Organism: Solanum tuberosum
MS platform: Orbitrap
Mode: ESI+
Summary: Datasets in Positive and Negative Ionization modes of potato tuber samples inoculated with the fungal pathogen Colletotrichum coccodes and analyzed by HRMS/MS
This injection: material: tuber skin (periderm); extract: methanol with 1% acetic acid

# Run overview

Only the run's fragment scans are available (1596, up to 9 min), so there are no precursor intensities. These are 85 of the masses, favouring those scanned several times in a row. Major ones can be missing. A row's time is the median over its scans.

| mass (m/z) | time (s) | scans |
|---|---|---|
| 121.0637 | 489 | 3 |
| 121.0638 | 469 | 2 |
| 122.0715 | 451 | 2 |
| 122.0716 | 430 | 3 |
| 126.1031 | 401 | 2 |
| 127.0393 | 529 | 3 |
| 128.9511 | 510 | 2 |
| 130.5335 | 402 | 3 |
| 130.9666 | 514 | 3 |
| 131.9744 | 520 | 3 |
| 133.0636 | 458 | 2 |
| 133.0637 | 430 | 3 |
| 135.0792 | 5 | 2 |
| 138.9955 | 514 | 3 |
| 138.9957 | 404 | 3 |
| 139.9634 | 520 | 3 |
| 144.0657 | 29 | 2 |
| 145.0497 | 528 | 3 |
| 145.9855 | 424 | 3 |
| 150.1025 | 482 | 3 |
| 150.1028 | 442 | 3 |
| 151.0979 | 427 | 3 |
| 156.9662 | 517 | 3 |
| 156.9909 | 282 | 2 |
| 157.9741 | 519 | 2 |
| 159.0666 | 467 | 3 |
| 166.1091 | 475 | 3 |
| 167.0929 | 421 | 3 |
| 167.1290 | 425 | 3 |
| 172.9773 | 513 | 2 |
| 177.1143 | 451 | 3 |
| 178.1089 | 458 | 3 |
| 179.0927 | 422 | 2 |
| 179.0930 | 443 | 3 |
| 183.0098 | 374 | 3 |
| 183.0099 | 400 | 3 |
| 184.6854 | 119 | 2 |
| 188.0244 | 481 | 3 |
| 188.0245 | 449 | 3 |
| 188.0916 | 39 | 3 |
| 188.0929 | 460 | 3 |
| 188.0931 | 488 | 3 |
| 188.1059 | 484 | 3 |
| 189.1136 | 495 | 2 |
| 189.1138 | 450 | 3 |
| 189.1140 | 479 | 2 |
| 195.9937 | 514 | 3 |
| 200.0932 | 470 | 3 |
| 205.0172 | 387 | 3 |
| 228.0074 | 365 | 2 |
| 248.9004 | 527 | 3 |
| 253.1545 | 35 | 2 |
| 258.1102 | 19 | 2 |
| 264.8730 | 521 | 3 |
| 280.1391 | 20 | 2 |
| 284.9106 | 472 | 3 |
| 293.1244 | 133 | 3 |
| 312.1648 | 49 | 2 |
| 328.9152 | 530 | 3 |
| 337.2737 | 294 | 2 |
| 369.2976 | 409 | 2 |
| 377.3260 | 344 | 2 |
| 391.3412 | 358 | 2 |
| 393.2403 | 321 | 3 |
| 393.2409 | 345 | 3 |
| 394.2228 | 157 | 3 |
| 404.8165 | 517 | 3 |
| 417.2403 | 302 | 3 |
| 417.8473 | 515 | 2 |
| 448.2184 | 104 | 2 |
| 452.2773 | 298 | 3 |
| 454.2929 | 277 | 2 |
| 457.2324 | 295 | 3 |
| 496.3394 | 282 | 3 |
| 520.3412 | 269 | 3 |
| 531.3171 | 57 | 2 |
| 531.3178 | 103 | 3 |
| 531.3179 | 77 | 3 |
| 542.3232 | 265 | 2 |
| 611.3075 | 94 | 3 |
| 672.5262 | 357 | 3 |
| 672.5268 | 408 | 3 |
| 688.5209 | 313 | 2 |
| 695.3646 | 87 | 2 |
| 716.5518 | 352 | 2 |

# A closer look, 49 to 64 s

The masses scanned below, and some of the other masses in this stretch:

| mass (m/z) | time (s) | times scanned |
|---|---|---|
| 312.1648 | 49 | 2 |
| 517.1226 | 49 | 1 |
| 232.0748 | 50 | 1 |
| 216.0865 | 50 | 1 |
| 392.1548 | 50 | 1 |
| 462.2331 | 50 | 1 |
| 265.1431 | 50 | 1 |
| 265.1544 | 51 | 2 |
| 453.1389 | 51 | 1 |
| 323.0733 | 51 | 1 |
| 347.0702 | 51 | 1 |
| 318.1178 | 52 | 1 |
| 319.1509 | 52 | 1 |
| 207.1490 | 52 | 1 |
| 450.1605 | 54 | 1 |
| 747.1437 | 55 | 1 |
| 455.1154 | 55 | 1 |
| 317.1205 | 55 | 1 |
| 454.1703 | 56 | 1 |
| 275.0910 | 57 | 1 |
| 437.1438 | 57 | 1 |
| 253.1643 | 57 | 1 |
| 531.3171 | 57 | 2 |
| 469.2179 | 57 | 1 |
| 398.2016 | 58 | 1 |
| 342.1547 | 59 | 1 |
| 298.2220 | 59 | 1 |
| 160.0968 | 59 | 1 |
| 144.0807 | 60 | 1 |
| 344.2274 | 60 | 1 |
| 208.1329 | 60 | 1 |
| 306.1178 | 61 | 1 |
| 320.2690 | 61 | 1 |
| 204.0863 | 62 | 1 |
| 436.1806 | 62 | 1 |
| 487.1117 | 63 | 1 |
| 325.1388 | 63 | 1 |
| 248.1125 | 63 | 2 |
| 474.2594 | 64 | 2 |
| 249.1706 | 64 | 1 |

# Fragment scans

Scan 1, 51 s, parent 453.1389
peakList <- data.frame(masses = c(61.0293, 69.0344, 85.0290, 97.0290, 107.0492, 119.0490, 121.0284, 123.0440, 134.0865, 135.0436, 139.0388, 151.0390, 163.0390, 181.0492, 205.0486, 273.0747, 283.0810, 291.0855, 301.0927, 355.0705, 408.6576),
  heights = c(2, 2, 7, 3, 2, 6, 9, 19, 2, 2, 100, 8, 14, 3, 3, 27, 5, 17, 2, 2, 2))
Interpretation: C21H25O11+; most likely C21H24O11 as [M+H]+. No structure assigned. Confidence 0.99. Class: Flavonoids.
Peak formulas, by exact mass:
85.0290 = C4H5O2+
119.0490 = C8H7O+
121.0284 = C7H5O2+
123.0440 = C7H7O2+
139.0388 = C7H7O3+
151.0390 = C8H7O3+
163.0390 = C9H7O3+
273.0747 = C15H13O5+ (loss of C6H12O6)
283.0810 = C13H15O7+ (loss of C8H10O4)
291.0855 = C15H15O6+ (loss of C6H10O5)
Possible structures for C21H24O11 [M+H]+ (probability):
Catechin-5-O-glucoside, OCC1OC(Oc2cc(O)cc3c2CC(O)C(c2ccc(O)c(O)c2)O3)C(O)C(O)C1O (0.26)
Catechin 7-O-glucopyranoside, OCC1OC(Oc2cc(O)c3c(c2)OC(c2ccc(O)c(O)c2)C(O)C3)C(O)C(O)C1O (0.13)
Catechin 3'-glucoside, OCC1OC(Oc2cc(C3Oc4cc(O)cc(O)c4CC3O)ccc2O)C(O)C(O)C1O (0.06)
Catechin 4'-O-glucopyranoside, OCC1OC(Oc2ccc(C3Oc4cc(O)cc(O)c4CC3O)cc2O)C(O)C(O)C1O (0.05)
OCC1OC(CO)(OC2Cc3c(O)cc(O)cc3OC2c2ccc(O)c(O)c2)C(O)C1O (0.05)
not listed (0.45)

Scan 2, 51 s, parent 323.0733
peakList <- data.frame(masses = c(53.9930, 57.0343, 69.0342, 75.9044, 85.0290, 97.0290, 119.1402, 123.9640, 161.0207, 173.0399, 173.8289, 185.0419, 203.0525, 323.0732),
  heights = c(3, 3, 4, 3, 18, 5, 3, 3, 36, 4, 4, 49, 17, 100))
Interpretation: [M+Na]+ of C13H16O8; a weak lead is Benzoic acid + 1O, O-Hex, O=C(O)c1ccccc1OC1OC(CO)C(O)C(O)C1O or something close to it. Confidence 0.53. Class: Organooxygen compounds.
Peak formulas, by exact mass:
57.0343 = C3H5O+
69.0342 = C4H5O+
85.0290 = C4H5O2+
97.0290 = C5H5O2+
161.0207 = C7H6NaO3+ (loss of C6H10O5)
185.0419 = C6H10NaO5+ (loss of C7H6O3)
203.0525 = C6H12NaO6+ (loss of C7H4O2)
323.0732 = precursor
Possible structures for C13H16O8 [M+Na]+ (probability):
Benzoic acid + 1O, O-Hex, O=C(O)c1ccccc1OC1OC(CO)C(O)C(O)C1O (0.13)
glucosyl salicylate, O=C(OC1OC(CO)C(O)C(O)C1O)c1ccccc1O (0.06)
not listed (0.81)

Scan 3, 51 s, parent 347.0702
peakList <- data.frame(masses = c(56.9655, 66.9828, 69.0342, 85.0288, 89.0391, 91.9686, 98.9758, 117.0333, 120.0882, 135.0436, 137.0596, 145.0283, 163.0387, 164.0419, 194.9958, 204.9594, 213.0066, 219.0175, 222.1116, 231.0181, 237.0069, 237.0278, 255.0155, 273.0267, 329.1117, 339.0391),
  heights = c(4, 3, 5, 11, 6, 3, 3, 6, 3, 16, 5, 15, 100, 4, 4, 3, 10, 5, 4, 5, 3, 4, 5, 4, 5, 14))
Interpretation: Low-mass fragments fit 89.0391 C7H5+, 85.0288 C4H5O2+, 69.0342 C4H5O+.

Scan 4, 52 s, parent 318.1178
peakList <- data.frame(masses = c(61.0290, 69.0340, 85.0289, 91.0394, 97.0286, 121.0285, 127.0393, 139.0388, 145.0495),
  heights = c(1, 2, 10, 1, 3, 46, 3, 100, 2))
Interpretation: Elutes with scan 2, and together they fit one molecule, C13H16O8, as [M+Na]+ there and [M+NH4]+ here. [M+NH4]+ of C13H16O8; a weak lead is Benzoic acid + 1O, O-Hex, O=C(O)c1ccc(OC2OC(CO)C(O)C(O)C2O)cc1 or something close to it. Confidence 0.62. Class: Organooxygen compounds.
Peak formulas, by exact mass:
85.0289 = C4H5O2+
121.0285 = C7H5O2+ (loss of C6H15NO6)
139.0388 = C7H7O3+ (loss of C6H13NO5)
Possible structures for C13H16O8 [M+NH4]+ (probability):
Benzoic acid + 1O, O-Hex, O=C(O)c1ccc(OC2OC(CO)C(O)C(O)C2O)cc1 (0.14)
glucosyl salicylate, O=C(OC1OC(CO)C(O)C(O)C1O)c1ccccc1O (0.04)
1-(4-Hydroxybenzoyl)glucose, O=C(OC1OC(CO)C(O)C(O)C1O)c1ccc(O)cc1 (0.04)
not listed (0.78)

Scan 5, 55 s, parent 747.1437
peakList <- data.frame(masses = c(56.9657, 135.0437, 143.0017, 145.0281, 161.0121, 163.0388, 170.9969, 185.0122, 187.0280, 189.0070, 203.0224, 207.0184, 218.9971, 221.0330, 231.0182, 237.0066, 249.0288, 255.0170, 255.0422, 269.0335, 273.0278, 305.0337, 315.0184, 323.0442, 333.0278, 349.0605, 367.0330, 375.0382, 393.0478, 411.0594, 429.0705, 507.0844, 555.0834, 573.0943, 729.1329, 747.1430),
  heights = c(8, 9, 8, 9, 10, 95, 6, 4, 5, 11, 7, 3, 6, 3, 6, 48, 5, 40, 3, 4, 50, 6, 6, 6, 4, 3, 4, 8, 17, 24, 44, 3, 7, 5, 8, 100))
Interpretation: Candidate ion formulas, none certain: C30H35O20S+ 0.10.

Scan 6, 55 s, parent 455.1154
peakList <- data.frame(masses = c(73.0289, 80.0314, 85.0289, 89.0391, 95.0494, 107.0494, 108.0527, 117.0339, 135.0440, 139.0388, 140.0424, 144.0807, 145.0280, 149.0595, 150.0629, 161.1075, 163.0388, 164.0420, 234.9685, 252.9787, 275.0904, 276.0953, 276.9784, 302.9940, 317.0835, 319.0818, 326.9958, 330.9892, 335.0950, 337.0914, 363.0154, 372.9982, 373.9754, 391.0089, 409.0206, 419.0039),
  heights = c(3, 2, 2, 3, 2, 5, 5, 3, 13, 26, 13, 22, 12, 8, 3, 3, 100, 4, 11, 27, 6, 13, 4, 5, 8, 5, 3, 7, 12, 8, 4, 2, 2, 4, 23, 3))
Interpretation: C18H24NaO12+; most likely C18H24O12 as [M+Na]+. No structure assigned. Another ion of the same compound would help confirm this. Confidence 0.81.
Peak formulas, by exact mass:
107.0494 = C7H7O+
135.0440 = C8H7O2+
139.0388 = C7H7O3+
145.0280 = C9H5O2+
149.0595 = C9H9O2+
163.0388 = C9H7O3+
317.0835 = C11H18NaO9+ (loss of C7H6O3)
319.0818 = C16H15O7+
335.0950 = C11H20NaO10+ (loss of C7H4O2)

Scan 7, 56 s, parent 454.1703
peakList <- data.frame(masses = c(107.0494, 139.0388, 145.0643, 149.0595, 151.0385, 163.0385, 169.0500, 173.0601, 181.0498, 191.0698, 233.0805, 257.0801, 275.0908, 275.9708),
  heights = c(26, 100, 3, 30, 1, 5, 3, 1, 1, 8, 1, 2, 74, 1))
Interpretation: [M+NH4]+ of C21H24O10; probably OCC1OC(Oc2cc(O)c3c(c2)OC(c2ccc(O)cc2)C(O)C3)C(O)C(O)C1O or a near isomer. Confidence 0.90. Class: Flavonoids.
Peak formulas, by exact mass:
107.0494 = C7H7O+
139.0388 = C7H7O3+
149.0595 = C9H9O2+
163.0385 = C9H7O3+
191.0698 = C11H11O3+
275.0908 = C15H15O5+ (loss of C6H13NO5)
Possible structures for C21H24O10 [M+NH4]+ (probability):
OCC1OC(Oc2cc(O)c3c(c2)OC(c2ccc(O)cc2)C(O)C3)C(O)C(O)C1O (0.25)
O=C(Cc1ccc(O)cc1)Cc1c(O)cc(O)cc1OC1OC(CO)C(O)C(O)C1O (0.04)
not listed (0.71)

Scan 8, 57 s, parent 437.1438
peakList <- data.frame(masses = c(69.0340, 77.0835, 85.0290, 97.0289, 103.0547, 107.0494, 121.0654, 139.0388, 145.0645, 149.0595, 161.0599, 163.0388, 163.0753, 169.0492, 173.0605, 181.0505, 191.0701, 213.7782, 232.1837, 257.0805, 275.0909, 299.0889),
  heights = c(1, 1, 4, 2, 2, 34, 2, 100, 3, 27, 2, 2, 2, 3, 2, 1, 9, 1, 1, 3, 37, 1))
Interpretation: Comes out with scan 7, and the two masses fit one molecule, C21H24O10, as [M+NH4]+ there and [M+H]+ here. C21H24O10, [M+H]+, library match (level 2). SMILES OCC1OC(Oc2cc(O)c3c(c2)OC(c2ccc(O)cc2)C(O)C3)C(O)C(O)C1O No standard was run, so an isomer is possible.
Peak formulas, by exact mass:
103.0547 = C8H7+
107.0494 = C7H7O+
121.0654 = C8H9O+
139.0388 = C7H7O3+
145.0645 = C10H9O+
149.0595 = C9H9O2+
161.0599 = C10H9O2+
163.0388 = C9H7O3+
163.0753 = C10H11O2+
169.0492 = C8H9O4+
173.0605 = C11H9O2+
181.0505 = C9H9O4+
191.0701 = C11H11O3+
257.0805 = C15H13O4+ (loss of C6H12O6)
275.0909 = C15H15O5+ (loss of C6H10O5)

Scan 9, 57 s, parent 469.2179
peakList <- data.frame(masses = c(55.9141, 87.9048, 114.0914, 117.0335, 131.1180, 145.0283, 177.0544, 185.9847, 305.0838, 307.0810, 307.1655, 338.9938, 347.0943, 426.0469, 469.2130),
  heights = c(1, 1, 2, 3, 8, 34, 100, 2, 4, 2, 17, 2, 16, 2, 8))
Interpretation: C22H33N2O9+; most likely C22H32N2O9 as [M+H]+. No structure assigned. Confidence 0.96. Class: Cinnamic acids and derivatives.
Peak formulas, by exact mass:
131.1180 = C6H15N2O+
145.0283 = C9H5O2+
177.0544 = C10H9O3+
307.1655 = C16H23N2O4+ (loss of C6H10O5)
Possible structures for C22H32N2O9 [M+H]+ (probability):
COc1cc(C=CC(=O)NCCCCNC(C)=O)ccc1OC1OC(CO)C(O)C(O)C1O (in silico) (0.23)
not listed (0.77)

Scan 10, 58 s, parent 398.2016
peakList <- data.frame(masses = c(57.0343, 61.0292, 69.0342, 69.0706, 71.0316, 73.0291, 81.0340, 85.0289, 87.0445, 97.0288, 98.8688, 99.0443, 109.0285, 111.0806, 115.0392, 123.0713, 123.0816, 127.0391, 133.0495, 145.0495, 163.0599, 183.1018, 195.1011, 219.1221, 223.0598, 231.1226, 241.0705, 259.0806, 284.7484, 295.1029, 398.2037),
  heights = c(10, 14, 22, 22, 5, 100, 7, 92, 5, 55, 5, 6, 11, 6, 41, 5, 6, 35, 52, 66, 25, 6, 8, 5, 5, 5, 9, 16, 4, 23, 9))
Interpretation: [M+NH4]+ of C16H28O10; a weak lead is C=C(C)CCOC1OC(COC2OCC(O)C(O)C2O)C(O)C(O)C1O or something close to it. Confidence 0.52.
Peak formulas, by exact mass:
57.0343 = C3H5O+
61.0292 = C2H5O2+
69.0342 = C4H5O+
69.0706 = C5H9+
73.0291 = C3H5O2+
81.0340 = C5H5O+
85.0289 = C4H5O2+
87.0445 = C4H7O2+
97.0288 = C5H5O2+
99.0443 = C5H7O2+
109.0285 = C6H5O2+
111.0806 = C7H11O+
115.0392 = C5H7O3+
123.0816 = C8H11O+
127.0391 = C6H7O3+
133.0495 = C5H9O4+
145.0495 = C6H9O4+
163.0599 = C6H11O5+
183.1018 = C10H15O3+
195.1011 = C11H15O3+
219.1221 = C10H19O5+ (loss of C6H13NO5)
231.1226 = C11H19O5+ (loss of C5H13NO5)
295.1029 = C11H19O9+ (loss of C5H13NO)
398.2037 = precursor

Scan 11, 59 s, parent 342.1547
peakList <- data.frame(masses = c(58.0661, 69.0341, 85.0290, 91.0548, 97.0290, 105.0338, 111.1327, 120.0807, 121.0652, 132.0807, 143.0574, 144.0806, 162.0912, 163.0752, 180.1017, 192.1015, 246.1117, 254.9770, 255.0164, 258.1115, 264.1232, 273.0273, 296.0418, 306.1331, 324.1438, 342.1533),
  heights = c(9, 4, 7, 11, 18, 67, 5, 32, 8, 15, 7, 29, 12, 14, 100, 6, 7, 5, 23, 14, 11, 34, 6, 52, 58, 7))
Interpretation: C16H24NO7+; most likely C16H23NO7 as [M+H]+. No structure assigned. Confidence 0.94. Class: Carboxylic acids and derivatives.
Peak formulas, by exact mass:
58.0661 = C3H8N+
69.0341 = C4H5O+
85.0290 = C4H5O2+
91.0548 = C7H7+
97.0290 = C5H5O2+
105.0338 = C7H5O+
120.0807 = C8H10N+
121.0652 = C8H9O+
132.0807 = C9H10N+
144.0806 = C10H10N+ (loss of C6H14O7)
162.0912 = C10H12NO+ (loss of C6H12O6)
163.0752 = C10H11O2+ (loss of C6H13NO5)
180.1017 = C10H14NO2+ (loss of C6H10O5)
192.1015 = C11H14NO2+ (loss of C5H10O5)
246.1117 = C14H16NO3+
258.1115 = C15H16NO3+
264.1232 = C14H18NO4+ (loss of C2H6O3)
306.1331 = C16H20NO5+ (loss of 2 H2O)
324.1438 = C16H22NO6+ (loss of H2O)
342.1533 = precursor
Possible structures for C16H23NO7 [M+H]+ (probability):
COC(=O)C(Cc1ccccc1)NCC(=O)C(O)C(O)C(O)CO (0.20)
COC(=O)C(Cc1ccccc1)NCC1(O)OC(CO)C(O)C1O (in silico) (0.06)
not listed (0.74)

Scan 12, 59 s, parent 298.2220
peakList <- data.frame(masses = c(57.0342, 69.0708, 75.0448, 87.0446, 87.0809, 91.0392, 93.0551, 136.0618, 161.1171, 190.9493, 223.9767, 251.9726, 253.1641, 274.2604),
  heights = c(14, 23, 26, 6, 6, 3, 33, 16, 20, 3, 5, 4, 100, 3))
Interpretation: Tentative composition C13H32NO6+. Confidence 0.53.
Peak formulas, by exact mass:
57.0342 = C3H5O+
69.0708 = C5H9+
75.0448 = C3H7O2+
87.0446 = C4H7O2+
87.0809 = C5H11O+
93.0551 = C3H9O3+
161.1171 = C8H17O3+
253.1641 = C11H25O6+ (loss of C2H7N)

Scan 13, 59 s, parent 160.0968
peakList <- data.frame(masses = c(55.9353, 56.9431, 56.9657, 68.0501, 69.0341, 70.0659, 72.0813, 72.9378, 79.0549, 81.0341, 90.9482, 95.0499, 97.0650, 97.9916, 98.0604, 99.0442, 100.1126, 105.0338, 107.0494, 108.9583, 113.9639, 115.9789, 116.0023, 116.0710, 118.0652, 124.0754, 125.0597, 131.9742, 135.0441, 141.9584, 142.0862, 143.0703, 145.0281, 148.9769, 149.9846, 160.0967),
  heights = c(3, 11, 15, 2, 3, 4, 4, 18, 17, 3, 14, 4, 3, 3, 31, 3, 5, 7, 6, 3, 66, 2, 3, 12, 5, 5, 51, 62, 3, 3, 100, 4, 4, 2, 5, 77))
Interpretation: Tentative composition C7H14NO3+. Confidence 0.71.
Peak formulas, by exact mass:
70.0659 = C4H8N+ (loss of C3H6O3)
72.0813 = C4H10N+ (loss of C3H4O3)
79.0549 = C6H7+
98.0604 = C5H8NO+ (loss of C2H6O2)
107.0494 = C7H7O+ (loss of 2 H2O + NH3)
116.0710 = C5H10NO2+ (loss of C2H4O)
124.0754 = C7H10NO+ (loss of 2 H2O)
125.0597 = C7H9O2+ (loss of H2O + NH3)
142.0862 = C7H12NO2+ (loss of H2O)
160.0967 = precursor

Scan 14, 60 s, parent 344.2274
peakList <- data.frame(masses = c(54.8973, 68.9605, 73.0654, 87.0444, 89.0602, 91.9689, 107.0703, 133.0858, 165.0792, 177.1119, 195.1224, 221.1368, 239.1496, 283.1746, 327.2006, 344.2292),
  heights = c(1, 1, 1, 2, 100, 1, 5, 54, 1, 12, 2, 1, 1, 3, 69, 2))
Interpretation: C14H30O8, seen as [M+NH4]+; assigned to heptaethylene glycol, OCCOCCOCCOCCOCCOCCOCCO. Confidence 0.96. Class: Organooxygen compounds.
Peak formulas, by exact mass:
89.0602 = C4H9O2+ (*CCOCCO)
107.0703 = C4H11O3+ (*OCCOCCO)
133.0858 = C6H13O3+ (*CCOCCOCCO)
177.1119 = C8H17O4+ (*CCOCCOCCOCCO)
327.2006 = C14H31O8+ (loss of NH3)
344.2292 = precursor
Possible structures for C14H30O8 [M+NH4]+ (probability):
heptaethylene glycol, OCCOCCOCCOCCOCCOCCOCCO (0.96)
not listed (0.04)

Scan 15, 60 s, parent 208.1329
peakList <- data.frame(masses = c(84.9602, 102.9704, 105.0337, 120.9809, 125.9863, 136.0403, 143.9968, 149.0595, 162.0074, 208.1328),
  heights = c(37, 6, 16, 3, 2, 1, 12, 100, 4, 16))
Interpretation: The ion is C12H18NO2+. Confidence 1.00.
Peak formulas, by exact mass:
105.0337 = C7H5O+ (loss of C5H13NO)
149.0595 = C9H9O2+ (loss of C3H9N)
208.1328 = precursor

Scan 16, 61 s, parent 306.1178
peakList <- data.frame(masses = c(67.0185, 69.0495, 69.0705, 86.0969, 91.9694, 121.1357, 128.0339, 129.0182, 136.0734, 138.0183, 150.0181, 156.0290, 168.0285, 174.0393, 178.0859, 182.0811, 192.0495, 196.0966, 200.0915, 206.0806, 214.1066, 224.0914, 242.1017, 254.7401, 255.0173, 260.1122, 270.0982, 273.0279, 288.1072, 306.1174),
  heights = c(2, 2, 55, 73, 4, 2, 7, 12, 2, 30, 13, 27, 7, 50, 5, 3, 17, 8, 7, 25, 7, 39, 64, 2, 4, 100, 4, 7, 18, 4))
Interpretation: The ion is C12H20NO8+. Confidence 1.00. Class: Carboxylic acids and derivatives.
Peak formulas, by exact mass:
69.0705 = C5H9+
86.0969 = C5H12N+
128.0339 = C5H6NO3+ (loss of C7H14O5)
129.0182 = C5H5O4+ (loss of C7H15NO4)
138.0183 = C6H4NO3+
150.0181 = C7H4NO3+
156.0290 = C6H6NO4+ (loss of C6H14O4)
168.0285 = C7H6NO4+
174.0393 = C6H8NO5+ (loss of C6H12O3)
178.0859 = C10H12NO2+
192.0495 = C6H10NO6+ (loss of C6H10O2)
196.0966 = C10H14NO3+ (loss of C2H6O5)
200.0915 = C9H14NO4+ (loss of C3H6O4)
206.0806 = C11H12NO3+
214.1066 = C10H16NO4+ (loss of C2H4O4)
224.0914 = C11H14NO4+
242.1017 = C11H16NO5+ (loss of CH2O2 + H2O)
260.1122 = C11H18NO6+ (loss of CH2O2)
288.1072 = C12H18NO7+ (loss of H2O)
306.1174 = precursor

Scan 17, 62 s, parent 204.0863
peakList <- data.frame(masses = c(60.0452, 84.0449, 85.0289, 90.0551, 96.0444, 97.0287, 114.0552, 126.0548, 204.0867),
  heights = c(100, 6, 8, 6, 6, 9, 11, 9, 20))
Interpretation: The ion is C8H14NO5+. Confidence 0.99.
Peak formulas, by exact mass:
60.0452 = C2H6NO+ (loss of C6H8O4)
84.0449 = C4H6NO+ (loss of C4H8O4)
85.0289 = C4H5O2+ (loss of C4H9NO3)
90.0551 = C3H8NO2+ (loss of C5H6O3)
96.0444 = C5H6NO+ (loss of C3H8O4)
97.0287 = C5H5O2+ (loss of C3H9NO3)
114.0552 = C5H8NO2+ (loss of C3H6O3)
126.0548 = C6H8NO2+ (loss of C2H6O3)
204.0867 = precursor

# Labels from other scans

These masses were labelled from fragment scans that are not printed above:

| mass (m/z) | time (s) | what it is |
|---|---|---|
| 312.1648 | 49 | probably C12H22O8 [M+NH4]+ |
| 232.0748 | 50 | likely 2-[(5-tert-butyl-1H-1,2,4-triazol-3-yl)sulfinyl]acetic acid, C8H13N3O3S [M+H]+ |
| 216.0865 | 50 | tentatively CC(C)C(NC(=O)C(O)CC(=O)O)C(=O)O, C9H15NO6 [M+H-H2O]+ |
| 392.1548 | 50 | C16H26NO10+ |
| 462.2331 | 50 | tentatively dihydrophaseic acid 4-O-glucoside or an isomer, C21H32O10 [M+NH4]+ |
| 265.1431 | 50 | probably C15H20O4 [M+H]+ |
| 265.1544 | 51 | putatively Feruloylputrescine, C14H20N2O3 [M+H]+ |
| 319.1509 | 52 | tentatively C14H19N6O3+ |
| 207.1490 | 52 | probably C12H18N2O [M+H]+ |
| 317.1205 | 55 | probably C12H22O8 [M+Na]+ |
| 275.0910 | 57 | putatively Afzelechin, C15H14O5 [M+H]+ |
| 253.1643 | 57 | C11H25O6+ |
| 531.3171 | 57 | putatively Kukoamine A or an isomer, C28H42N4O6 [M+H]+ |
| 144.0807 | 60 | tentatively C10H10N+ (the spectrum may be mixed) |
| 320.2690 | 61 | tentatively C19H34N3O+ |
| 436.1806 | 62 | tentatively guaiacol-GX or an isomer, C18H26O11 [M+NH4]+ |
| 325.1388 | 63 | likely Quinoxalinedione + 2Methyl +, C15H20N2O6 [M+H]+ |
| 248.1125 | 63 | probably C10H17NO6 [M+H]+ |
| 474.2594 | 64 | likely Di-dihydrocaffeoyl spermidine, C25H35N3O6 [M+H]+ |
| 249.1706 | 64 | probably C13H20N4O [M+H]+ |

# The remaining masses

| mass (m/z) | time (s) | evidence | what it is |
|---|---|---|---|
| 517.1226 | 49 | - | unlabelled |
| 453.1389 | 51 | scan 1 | probably C21H24O11 [M+H]+ |
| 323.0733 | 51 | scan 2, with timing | probably [M+Na]+ of the molecule that gives 318.1178 (tentatively Benzoic acid + 1O, O-Hex or an isomer) |
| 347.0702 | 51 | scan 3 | unlabelled |
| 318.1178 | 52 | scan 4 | tentatively Benzoic acid + 1O, O-Hex or an isomer, C13H16O8 [M+NH4]+ |
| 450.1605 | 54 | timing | probably [M+NH4]+ of the molecule that gives 455.1154 (C18H24O12) |
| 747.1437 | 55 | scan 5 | unlabelled |
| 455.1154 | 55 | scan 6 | probably C18H24O12 [M+Na]+ |
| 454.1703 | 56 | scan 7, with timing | probably [M+NH4]+ of the molecule that gives 437.1438 (C21H24O10) |
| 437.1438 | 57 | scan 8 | putatively OCC1OC(Oc2cc(O)c3c(c2)OC(c2ccc(O)cc2)C(O)C3)C(O)C(O)C1O or an isomer, C21H24O10 [M+H]+ |
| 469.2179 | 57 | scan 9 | probably C22H32N2O9 [M+H]+ |
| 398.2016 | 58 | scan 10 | tentatively C=C(C)CCOC1OC(COC2OCC(O)C(O)C2O)C(O)C(O)C1O or an isomer, C16H28O10 [M+NH4]+ |
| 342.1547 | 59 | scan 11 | probably C16H23NO7 [M+H]+ |
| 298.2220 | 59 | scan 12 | tentatively C13H32NO6+ |
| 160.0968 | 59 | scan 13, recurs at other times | tentatively C7H14NO3+ (perhaps background, or a peak's tail) |
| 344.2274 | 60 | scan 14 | heptaethylene glycol, C14H30O8 [M+NH4]+, usually a lab contaminant |
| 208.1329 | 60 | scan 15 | C12H18NO2+ |
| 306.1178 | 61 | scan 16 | C12H20NO8+ |
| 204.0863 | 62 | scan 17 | C8H14NO5+ |
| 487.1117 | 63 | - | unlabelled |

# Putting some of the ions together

- At 52 s, 2 masses probably come from one molecule, tentatively Benzoic acid + 1O, O-Hex or an isomer (C13H16O8): 318.1178 [M+NH4]+ and 323.0733 [M+Na]+.
- At 55 s, 2 masses probably come from one molecule, C18H24O12: 455.1154 [M+Na]+ and 450.1605 [M+NH4]+.
- At 57 s, 2 masses probably come from one molecule, putatively OCC1OC(Oc2cc(O)c3c(c2)OC(c2ccc(O)cc2)C(O)C3)C(O)C(O)C1O or an isomer (C21H24O10): 437.1438 [M+H]+ and 454.1703 [M+NH4]+.